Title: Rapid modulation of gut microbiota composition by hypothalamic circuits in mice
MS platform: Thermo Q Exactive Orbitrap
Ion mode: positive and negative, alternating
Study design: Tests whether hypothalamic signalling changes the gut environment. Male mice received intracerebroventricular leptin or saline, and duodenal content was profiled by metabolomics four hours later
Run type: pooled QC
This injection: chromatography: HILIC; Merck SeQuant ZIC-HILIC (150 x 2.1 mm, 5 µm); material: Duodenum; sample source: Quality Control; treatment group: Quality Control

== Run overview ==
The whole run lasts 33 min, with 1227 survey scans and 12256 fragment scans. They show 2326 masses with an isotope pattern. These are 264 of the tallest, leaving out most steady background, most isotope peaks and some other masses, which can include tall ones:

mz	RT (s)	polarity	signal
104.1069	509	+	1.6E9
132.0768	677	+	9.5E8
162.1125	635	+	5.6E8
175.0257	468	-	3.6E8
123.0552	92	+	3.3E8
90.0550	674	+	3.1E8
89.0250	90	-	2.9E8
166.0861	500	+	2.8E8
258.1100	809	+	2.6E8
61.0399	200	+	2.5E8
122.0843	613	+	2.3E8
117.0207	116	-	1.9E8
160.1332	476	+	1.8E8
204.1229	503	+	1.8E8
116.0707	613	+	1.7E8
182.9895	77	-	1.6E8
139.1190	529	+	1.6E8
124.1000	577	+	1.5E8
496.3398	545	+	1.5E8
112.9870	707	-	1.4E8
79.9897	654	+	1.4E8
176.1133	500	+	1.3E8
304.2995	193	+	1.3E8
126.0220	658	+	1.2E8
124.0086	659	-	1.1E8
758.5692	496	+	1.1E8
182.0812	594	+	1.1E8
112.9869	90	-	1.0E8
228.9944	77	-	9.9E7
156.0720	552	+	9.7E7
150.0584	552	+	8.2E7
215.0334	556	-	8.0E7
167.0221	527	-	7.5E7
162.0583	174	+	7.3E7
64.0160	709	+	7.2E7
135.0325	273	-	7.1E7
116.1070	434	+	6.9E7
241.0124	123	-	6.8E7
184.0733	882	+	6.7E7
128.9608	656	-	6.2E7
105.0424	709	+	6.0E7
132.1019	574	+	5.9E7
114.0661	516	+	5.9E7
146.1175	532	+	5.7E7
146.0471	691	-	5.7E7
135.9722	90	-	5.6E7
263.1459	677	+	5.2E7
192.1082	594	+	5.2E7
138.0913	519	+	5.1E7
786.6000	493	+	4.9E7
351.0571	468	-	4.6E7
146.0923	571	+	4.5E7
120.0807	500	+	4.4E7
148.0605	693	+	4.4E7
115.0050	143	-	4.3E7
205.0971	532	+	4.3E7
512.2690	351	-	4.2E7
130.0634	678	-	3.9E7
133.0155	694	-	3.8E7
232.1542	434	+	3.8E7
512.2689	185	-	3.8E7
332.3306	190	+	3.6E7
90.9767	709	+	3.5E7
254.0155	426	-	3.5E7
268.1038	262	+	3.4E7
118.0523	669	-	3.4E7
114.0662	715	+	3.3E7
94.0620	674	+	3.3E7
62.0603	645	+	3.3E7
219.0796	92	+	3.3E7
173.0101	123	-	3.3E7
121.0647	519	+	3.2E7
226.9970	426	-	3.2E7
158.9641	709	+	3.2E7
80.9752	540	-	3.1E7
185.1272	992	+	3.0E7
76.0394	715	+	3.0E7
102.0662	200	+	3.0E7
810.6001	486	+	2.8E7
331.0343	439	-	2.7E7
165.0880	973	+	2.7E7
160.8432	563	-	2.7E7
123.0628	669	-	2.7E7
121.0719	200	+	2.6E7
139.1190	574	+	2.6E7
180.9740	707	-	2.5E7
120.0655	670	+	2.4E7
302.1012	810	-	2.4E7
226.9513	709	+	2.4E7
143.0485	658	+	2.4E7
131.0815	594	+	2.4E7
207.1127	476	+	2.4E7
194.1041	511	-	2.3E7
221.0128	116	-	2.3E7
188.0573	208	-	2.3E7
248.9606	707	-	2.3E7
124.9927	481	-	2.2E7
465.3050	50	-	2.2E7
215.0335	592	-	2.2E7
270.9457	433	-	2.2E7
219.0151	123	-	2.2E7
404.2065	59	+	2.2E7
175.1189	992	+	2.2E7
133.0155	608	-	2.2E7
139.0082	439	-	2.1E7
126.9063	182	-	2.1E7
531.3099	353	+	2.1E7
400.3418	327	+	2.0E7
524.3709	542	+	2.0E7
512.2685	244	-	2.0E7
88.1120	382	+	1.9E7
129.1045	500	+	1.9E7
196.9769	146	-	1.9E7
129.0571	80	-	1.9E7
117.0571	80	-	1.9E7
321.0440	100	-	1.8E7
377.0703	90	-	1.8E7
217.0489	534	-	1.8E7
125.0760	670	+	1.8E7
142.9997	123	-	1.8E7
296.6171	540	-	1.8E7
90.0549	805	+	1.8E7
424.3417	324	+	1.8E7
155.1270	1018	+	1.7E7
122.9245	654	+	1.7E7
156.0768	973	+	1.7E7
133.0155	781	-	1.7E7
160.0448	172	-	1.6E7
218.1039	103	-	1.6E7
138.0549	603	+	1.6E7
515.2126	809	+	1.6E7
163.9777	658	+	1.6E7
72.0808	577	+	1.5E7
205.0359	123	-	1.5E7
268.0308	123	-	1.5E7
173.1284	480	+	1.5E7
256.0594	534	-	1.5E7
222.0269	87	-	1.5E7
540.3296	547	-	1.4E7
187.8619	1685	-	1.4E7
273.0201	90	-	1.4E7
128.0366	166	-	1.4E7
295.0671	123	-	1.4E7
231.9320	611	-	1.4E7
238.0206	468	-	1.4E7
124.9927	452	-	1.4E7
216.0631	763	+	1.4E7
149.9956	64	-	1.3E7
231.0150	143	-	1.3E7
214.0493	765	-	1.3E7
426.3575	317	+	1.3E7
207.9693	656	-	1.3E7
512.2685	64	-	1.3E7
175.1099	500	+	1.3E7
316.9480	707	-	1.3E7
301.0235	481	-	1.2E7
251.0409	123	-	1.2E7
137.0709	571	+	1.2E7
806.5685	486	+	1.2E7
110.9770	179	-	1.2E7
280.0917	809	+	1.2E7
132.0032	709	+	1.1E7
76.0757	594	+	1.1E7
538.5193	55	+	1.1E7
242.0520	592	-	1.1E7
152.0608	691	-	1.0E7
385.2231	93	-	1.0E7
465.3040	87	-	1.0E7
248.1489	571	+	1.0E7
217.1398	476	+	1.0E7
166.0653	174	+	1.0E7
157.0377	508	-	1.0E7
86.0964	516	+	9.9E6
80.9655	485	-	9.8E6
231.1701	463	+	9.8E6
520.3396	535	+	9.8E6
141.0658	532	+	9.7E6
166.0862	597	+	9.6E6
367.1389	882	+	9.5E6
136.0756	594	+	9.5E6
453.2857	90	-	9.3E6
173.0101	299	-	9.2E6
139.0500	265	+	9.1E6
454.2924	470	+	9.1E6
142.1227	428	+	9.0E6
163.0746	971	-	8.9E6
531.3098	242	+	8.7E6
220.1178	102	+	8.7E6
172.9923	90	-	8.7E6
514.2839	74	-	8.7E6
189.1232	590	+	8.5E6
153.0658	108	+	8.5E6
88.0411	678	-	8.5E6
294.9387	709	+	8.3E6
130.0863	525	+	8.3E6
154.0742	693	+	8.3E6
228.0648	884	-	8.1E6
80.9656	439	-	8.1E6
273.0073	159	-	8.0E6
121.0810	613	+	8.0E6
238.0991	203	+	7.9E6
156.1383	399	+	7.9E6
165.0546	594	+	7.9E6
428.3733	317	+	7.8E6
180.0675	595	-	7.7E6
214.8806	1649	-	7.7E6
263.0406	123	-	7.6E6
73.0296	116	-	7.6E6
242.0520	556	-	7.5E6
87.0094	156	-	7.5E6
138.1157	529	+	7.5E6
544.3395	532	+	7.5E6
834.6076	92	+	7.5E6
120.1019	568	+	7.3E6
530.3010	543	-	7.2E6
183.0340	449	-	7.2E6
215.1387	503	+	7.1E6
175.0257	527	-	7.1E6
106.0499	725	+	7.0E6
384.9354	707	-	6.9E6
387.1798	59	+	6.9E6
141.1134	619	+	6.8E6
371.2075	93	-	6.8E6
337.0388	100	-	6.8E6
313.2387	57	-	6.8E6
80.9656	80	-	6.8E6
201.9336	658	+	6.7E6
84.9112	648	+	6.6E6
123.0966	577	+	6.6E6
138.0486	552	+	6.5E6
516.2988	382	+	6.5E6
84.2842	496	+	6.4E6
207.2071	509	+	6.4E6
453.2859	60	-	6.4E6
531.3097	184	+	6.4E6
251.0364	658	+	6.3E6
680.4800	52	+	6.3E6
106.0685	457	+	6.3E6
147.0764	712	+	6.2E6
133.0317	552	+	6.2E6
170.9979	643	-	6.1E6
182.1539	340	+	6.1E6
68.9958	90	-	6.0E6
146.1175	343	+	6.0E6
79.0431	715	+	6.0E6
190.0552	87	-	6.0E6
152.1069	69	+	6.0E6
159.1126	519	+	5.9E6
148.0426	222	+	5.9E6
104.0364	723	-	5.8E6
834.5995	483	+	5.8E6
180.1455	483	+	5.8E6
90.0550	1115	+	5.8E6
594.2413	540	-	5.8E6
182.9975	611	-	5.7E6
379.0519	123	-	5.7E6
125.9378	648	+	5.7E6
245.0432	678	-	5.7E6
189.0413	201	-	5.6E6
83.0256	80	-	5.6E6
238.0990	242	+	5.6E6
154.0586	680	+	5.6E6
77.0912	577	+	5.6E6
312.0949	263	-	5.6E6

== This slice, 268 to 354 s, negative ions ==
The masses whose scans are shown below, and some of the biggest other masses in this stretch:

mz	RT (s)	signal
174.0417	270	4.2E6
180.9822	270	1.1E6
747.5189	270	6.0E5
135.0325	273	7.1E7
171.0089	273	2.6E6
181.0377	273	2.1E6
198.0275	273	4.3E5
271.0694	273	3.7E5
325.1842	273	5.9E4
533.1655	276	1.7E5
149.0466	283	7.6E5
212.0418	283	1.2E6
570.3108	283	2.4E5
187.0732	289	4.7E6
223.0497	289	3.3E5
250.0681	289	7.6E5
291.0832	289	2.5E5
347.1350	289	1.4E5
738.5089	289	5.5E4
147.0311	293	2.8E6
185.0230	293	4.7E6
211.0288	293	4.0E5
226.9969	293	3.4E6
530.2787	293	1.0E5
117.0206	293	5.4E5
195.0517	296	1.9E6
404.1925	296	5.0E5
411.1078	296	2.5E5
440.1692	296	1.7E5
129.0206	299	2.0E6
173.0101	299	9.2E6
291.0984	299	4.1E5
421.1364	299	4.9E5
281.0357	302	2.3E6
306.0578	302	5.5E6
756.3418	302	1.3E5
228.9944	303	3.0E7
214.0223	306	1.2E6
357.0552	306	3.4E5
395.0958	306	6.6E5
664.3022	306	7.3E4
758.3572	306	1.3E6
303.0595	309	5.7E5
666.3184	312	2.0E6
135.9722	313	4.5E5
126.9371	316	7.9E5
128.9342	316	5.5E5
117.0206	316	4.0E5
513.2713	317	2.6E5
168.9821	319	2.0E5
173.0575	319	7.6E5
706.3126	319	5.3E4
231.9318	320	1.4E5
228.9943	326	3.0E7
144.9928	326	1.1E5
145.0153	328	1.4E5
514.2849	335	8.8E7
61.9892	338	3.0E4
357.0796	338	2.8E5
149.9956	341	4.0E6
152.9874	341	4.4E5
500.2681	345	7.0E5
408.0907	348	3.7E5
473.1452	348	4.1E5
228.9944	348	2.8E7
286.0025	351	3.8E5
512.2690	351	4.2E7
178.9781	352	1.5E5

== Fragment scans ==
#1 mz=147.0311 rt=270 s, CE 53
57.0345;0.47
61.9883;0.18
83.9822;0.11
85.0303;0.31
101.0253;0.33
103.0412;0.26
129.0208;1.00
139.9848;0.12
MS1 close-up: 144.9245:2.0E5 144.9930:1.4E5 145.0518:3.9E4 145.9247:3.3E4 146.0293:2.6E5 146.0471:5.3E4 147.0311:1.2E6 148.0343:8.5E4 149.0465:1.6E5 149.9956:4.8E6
Mass differences fit H2O to 129.0208, CO2 to 103.0412, CH2O2 to 101.0253. No formula scored well. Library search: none.

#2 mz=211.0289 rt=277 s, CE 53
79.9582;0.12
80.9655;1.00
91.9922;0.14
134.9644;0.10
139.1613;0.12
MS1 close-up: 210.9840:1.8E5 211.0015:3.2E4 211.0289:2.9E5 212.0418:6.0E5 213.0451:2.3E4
Likely inorganic or metal-containing ion. Estimated probability 0.65.

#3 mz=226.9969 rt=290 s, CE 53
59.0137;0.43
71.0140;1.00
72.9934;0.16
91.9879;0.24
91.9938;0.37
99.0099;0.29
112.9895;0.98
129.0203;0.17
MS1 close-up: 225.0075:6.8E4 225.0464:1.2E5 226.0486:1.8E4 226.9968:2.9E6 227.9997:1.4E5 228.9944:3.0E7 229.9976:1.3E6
Likely magnesium adduct ion: MgC8H8O4Cl-. Estimated probability 0.55.

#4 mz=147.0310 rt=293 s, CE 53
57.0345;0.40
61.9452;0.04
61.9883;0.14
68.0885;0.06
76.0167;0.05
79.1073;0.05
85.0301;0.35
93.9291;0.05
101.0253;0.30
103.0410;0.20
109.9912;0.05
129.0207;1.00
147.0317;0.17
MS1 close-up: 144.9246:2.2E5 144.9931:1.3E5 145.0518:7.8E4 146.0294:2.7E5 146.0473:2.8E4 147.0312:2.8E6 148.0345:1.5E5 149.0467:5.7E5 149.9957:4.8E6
Mass differences fit H2O to 129.0207, CO2 to 103.0410, CH2O2 to 101.0253. No formula scored well. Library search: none.

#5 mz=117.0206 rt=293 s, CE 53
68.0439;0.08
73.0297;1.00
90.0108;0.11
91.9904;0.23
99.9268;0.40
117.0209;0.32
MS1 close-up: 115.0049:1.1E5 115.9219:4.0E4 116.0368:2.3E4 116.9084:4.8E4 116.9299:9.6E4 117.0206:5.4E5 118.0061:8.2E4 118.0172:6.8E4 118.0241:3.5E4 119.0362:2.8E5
Mass differences fit HCN to 90.0108. No formula scored well. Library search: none.

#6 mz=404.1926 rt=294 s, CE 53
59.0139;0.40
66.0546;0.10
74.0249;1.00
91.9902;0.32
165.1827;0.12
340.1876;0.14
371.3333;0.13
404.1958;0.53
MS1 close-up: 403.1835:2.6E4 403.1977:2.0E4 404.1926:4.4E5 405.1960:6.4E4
Tentative formulas, best first: C18H30NO9- 0.73. The first would be C18H31NO9 as [M-H]-. Assuming C18H30NO9-: fragments: 74.0249 C2H4NO2-, 59.0139 C2H3O2-. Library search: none.

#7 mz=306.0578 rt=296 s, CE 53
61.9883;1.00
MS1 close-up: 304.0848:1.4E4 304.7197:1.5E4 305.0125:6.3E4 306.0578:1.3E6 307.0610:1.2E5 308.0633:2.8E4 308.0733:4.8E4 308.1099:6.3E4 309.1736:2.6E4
Precursor ion composition C9H12N3O9-; no structure assigned.

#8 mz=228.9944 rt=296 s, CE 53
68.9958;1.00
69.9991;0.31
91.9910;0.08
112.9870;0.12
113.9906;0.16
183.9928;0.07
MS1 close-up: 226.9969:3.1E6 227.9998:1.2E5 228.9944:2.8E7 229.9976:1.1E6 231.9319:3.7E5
Ion formula C4H3F6O4-; adduct and structure open. Estimated probability 0.96. Likely class: Organooxygen compounds. This scan alone may not settle the call.
Peak assignments: 68.9958: CF3- loss of C3H3F3O4

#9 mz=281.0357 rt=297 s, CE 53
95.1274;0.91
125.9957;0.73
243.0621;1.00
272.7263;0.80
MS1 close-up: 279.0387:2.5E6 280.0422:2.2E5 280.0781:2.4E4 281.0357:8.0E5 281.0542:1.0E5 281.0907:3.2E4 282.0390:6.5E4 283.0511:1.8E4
Ion formula probably C9H12ClN2O6-. What was isolated is the M+2 isotope of that ion. Estimated probability 0.90.

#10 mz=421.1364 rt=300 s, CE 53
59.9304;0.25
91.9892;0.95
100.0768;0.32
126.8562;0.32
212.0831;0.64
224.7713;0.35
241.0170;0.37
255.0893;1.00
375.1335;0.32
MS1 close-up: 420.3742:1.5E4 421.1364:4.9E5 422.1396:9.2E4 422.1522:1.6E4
Ion formula probably C18H21N4O8-. This scan alone may not settle the call. Estimated probability 0.90.
Peak assignments: 255.0893: C13H11N4O2- loss of C5H10O6 | 212.0831: C12H10N3O- | 100.0768: C5H10NO-

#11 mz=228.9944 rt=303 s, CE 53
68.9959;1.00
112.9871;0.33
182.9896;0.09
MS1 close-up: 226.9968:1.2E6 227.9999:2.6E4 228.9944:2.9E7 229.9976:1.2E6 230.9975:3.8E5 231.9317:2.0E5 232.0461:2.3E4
Ion formula C4H3F6O4-; adduct and structure open. Estimated probability 0.99. Likely class: Organooxygen compounds.
Peak assignments: 182.9896: C3HF6O2- loss of CH2O2 | 68.9959: CF3- loss of C3H3F3O4

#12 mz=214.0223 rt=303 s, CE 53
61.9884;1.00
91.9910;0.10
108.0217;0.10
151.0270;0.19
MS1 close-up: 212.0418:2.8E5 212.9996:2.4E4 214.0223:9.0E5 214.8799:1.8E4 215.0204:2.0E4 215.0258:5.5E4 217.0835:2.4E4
Ion formula probably C5H4N5O5-. Estimated probability 0.78.

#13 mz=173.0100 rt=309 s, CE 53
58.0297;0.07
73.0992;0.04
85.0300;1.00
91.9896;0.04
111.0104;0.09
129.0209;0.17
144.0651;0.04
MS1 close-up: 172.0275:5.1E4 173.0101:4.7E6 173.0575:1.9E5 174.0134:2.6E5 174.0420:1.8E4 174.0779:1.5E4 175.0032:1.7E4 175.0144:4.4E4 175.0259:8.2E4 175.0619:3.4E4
Mass differences fit CO2 to 129.0209. No formula scored well. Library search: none.

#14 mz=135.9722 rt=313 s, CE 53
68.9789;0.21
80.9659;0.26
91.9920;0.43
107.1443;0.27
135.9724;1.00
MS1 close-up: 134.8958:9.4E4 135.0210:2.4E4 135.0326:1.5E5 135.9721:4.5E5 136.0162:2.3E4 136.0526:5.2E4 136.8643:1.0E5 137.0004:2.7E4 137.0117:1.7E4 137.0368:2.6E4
Likely inorganic or metal-containing ion. This scan alone may not settle the call. Estimated probability 0.78.

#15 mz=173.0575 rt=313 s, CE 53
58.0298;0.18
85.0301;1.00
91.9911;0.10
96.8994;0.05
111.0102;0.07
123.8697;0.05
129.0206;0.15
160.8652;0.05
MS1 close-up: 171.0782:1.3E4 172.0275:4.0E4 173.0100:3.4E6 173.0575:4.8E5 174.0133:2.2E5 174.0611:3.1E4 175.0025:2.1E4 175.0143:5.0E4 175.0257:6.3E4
Ion formula probably C6H9N2O4-. Estimated probability 0.78. The spectrum may be mixed.
Peak assignments: 85.0301: C4H5O2- loss of C2H4N2O2 | 58.0298: C2H4NO- loss of C4H5NO3

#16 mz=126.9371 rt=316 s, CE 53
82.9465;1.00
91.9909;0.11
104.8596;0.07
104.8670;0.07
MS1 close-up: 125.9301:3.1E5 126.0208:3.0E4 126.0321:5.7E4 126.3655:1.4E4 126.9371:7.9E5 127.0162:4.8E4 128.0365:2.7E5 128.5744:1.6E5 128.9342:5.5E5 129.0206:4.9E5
Likely inorganic or metal-containing ion. Estimated probability 0.65.

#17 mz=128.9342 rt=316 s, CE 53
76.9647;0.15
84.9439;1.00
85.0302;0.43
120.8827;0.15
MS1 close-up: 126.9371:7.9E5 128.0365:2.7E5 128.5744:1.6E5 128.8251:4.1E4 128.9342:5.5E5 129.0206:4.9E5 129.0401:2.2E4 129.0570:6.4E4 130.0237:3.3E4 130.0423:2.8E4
Likely inorganic or metal-containing ion. Estimated probability 0.65. The spectrum may be mixed.

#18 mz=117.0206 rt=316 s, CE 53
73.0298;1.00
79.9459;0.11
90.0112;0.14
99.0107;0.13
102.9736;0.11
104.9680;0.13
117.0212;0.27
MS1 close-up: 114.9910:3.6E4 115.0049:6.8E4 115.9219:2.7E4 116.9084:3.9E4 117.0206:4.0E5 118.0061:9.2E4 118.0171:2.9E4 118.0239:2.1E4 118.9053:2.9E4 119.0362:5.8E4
Mass differences fit H2O to 99.0107, CO2 to 73.0298. No formula scored well. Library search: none.

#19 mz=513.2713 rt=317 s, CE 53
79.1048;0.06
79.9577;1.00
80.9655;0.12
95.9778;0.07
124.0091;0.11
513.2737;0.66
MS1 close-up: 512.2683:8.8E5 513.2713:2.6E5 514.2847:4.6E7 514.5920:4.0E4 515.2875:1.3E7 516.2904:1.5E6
Ion C26H42NO7S-, likely [M-H]- of C26H43NO7S; structure open. Estimated probability 0.88. Likely class: Steroids and steroid derivatives. What was isolated is the M+1 isotope of that ion.

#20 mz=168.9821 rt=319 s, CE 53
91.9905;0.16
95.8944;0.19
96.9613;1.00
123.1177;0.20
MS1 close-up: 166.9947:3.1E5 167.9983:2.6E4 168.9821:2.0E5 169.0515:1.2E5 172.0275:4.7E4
Likely inorganic or metal-containing ion. Estimated probability 0.65.

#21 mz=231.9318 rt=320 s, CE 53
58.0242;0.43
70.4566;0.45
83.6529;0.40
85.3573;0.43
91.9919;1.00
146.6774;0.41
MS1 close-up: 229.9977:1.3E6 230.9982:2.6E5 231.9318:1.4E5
Likely inorganic or metal-containing ion. This scan alone may not settle the call. Estimated probability 0.78.

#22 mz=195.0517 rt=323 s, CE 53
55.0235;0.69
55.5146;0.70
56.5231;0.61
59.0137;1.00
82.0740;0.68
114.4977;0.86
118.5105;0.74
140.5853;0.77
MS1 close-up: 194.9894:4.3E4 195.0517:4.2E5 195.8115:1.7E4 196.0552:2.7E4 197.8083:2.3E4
Ion formula probably C6H11O7-. This scan alone may not settle the call. Some main peaks are unassigned, so the spectrum may be mixed.

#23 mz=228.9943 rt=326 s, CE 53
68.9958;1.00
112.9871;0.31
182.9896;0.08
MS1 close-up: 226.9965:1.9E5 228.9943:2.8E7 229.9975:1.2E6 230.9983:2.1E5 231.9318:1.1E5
Ion formula probably C4H3F6O4-. Estimated probability 0.84.
Peak assignments: 182.9896: C3HF6O2- loss of CH2O2 | 68.9958: CF3- loss of C3H3F3O4

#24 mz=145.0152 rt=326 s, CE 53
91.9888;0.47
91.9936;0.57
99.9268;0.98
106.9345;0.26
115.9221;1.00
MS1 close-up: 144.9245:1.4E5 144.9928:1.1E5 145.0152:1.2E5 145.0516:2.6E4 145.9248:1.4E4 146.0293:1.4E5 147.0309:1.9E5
Likely inorganic or metal-containing ion. Estimated probability 0.65. The spectrum may be mixed.

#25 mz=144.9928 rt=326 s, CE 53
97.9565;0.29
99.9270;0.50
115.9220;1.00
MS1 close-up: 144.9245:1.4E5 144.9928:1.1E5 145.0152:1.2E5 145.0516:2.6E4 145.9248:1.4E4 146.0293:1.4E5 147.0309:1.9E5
Likely inorganic or metal-containing ion. This scan alone may not settle the call. Estimated probability 0.72. The spectrum may be mixed.

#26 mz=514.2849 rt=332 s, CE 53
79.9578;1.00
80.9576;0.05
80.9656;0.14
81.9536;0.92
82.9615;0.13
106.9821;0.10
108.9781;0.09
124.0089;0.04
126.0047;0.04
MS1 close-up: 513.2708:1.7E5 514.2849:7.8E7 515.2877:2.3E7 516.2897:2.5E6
Ion C26H44NO7S-, likely [M-H]- of C26H45NO7S; structure open. Estimated probability 0.85. Likely class: Steroids and steroid derivatives.
Peak assignments: 126.0047: CH4NO6- | 80.9656: HO3S-
Chance of each structure for C26H45NO7S [M-H]-: 0.07 taurohyocholic acid, CC(CCC(=O)NCCS(=O)(=O)O)C1CCC2C3C(O)C(O)C4CC(O)CCC4(C)C3CCC12C | 0.06 Taurocholic acid, CC(CCC(=O)NCCS(=O)(=O)O)C1CCC2C3C(O)CC4CC(O)CCC4(C)C3CC(O)C12C | 0.04 CC(CCC(=O)NCCS(=O)(=O)O)C1CCC2C3(O)CCC4CC(O)CCC4(C)C3CC(O)C12C | 0.83 other

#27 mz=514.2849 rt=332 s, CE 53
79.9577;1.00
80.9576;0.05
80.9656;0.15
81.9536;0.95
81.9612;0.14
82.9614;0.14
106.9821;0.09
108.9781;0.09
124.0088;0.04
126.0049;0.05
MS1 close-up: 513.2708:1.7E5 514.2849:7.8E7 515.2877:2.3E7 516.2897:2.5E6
[M-H]- of C26H45NO7S; probably Taurocholic acid, CC(CCC(=O)NCCS(=O)(=O)O)C1CCC2C3C(O)CC4CC(O)CCC4(C)C3CC(O)C12C or a near isomer. Some main peaks are unassigned, so the spectrum may be mixed.

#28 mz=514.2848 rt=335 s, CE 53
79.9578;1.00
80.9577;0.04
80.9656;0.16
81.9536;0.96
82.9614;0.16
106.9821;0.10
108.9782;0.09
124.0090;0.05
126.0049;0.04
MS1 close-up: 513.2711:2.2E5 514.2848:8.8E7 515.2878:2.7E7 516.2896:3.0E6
Ion C26H44NO7S-, likely [M-H]- of C26H45NO7S; structure open. Estimated probability 0.85. Likely class: Steroids and steroid derivatives.
Peak assignments: 126.0049: CH4NO6- | 80.9656: HO3S-
Chance of each structure for C26H45NO7S [M-H]-: 0.07 taurohyocholic acid, CC(CCC(=O)NCCS(=O)(=O)O)C1CCC2C3C(O)C(O)C4CC(O)CCC4(C)C3CCC12C | 0.06 Taurocholic acid, CC(CCC(=O)NCCS(=O)(=O)O)C1CCC2C3C(O)CC4CC(O)CCC4(C)C3CC(O)C12C | 0.04 CC(CCC(=O)NCCS(=O)(=O)O)C1CCC2C3(O)CCC4CC(O)CCC4(C)C3CC(O)C12C | 0.83 other

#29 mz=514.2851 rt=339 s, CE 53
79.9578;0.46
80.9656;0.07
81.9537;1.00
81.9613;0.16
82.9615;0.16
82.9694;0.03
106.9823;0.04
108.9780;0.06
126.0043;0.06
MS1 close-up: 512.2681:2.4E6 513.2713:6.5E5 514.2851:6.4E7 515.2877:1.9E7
Ion formula probably C26H44NO7S-. Some main peaks are unassigned, so the spectrum may be mixed.

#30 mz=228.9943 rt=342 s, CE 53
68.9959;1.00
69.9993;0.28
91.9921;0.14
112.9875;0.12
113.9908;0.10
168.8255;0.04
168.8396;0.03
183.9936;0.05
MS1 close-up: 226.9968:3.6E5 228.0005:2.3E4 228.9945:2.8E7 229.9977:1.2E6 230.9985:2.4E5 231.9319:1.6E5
Ion formula C4H3F6O4-; adduct and structure open. Estimated probability 0.97. Likely class: Organooxygen compounds. This scan alone may not settle the call.
Peak assignments: 68.9959: CF3- loss of C3H3F3O4

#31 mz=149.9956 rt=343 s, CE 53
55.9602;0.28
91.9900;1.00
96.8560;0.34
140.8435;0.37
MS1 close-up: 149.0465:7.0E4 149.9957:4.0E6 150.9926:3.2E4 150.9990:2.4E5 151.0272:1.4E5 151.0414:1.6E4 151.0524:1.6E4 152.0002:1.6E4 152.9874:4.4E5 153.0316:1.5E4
Likely inorganic or metal-containing ion. Estimated probability 0.65.

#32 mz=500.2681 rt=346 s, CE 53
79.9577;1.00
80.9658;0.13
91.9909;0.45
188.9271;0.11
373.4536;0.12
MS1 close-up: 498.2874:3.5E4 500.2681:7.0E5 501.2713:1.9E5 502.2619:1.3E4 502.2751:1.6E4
Ion C25H42NO7S-, likely [M-H]- of C25H43NO7S; structure open. This scan alone may not settle the call. Estimated probability 0.75.
Peak assignments: 80.9658: HO3S-
Chance of each structure for C25H43NO7S [M-H]-: 0.20 CC(CC(=O)NCCS(=O)(=O)O)C1CCC2C3C(O)CC4CC(O)CCC4(C)C3CC(O)C12C | 0.05 CC12CCC(O)CC1CC(O)C1C2CC(O)C2(C)C(CCCC(=O)NCCS(=O)(=O)O)CCC12 | 0.04 COC(=O)CCC(C)C1CCC2C3C(NS(=O)(=O)O)CC4CC(O)CCC4(C)C3CC(O)C12C | 0.04 CC(CCC(=O)NCS(=O)(=O)O)C1CCC2C3C(O)CC4CC(O)CCC4(C)C3CC(O)C12C | 0.67 other

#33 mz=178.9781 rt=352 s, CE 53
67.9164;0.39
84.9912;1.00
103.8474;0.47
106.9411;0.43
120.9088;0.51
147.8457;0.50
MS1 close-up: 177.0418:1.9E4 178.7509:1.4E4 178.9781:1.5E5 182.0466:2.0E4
Likely inorganic or metal-containing ion. Estimated probability 0.65.

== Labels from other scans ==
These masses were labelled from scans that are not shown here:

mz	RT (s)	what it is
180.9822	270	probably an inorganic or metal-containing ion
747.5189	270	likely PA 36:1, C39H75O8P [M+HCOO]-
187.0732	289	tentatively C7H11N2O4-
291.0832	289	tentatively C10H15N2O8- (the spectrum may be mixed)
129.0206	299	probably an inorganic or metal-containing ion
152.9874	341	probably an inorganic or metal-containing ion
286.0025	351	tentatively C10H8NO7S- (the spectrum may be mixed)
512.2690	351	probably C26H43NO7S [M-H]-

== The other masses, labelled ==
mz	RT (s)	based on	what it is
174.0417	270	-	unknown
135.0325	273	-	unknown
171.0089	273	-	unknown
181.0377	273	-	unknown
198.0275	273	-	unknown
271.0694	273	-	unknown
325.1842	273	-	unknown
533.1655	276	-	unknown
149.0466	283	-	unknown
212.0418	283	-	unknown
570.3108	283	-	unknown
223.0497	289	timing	probably [M+Cl]- of the molecule that gives 187.0732 (tentatively C7H12N2O4)
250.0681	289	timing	probably [M+NO3]- of the molecule that gives 187.0732 (tentatively C7H12N2O4)
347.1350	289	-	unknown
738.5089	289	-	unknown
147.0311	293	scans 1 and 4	unknown
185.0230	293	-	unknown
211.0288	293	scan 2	probably an inorganic or metal-containing ion
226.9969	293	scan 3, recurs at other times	probably a magnesium adduct ion (perhaps background, or a peak's tail)
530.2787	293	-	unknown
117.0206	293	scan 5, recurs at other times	unknown (perhaps background, or a peak's tail)
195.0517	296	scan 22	tentatively C6H11O7- (the spectrum may be mixed)
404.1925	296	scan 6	unknown
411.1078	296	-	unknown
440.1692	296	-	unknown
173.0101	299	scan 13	unknown
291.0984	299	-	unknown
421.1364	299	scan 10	tentatively C18H21N4O8-
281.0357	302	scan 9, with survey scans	probably an isotope peak of 279.0388
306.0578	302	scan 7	C9H12N3O9-
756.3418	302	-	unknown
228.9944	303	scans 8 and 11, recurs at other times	probably C4H3F6O4- (perhaps background, or a peak's tail)
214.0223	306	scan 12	tentatively C5H4N5O5-
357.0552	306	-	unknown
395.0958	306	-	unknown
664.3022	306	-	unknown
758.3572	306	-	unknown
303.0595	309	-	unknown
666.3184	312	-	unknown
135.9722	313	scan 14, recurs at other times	probably an inorganic or metal-containing ion (perhaps background, or a peak's tail)
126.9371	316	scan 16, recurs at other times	probably an inorganic or metal-containing ion (perhaps background, or a peak's tail)
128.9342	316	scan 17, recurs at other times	probably an inorganic or metal-containing ion (perhaps background, or a peak's tail)
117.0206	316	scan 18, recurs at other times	unknown (perhaps background, or a peak's tail)
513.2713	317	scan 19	perhaps an isotope peak of C26H42NO7S-
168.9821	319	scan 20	probably an inorganic or metal-containing ion
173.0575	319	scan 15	tentatively C6H9N2O4- (the spectrum may be mixed)
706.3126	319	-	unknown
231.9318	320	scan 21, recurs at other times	probably an inorganic or metal-containing ion (perhaps background, or a peak's tail)
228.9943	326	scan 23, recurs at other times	tentatively C4H3F6O4- (perhaps background, or a peak's tail)
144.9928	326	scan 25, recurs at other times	probably an inorganic or metal-containing ion (perhaps background, or a peak's tail)
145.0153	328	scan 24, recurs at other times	probably an inorganic or metal-containing ion (perhaps background, or a peak's tail)
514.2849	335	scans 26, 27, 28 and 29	likely Taurocholic acid or an isomer, C26H45NO7S [M-H]- (the spectrum may be mixed)
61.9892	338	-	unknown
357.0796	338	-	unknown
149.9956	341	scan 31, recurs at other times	probably an inorganic or metal-containing ion (perhaps background, or a peak's tail)
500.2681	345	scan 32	probably C25H43NO7S [M-H]-
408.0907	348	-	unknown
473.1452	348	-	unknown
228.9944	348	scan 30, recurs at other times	probably C4H3F6O4- (perhaps background, or a peak's tail)
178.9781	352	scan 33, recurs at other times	probably an inorganic or metal-containing ion (perhaps background, or a peak's tail)

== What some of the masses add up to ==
- At 289 s, 3 masses probably come from one molecule, C7H12N2O4: 187.0732 [M-H]-, 223.0497 [M+Cl]- and 250.0681 [M+NO3]-.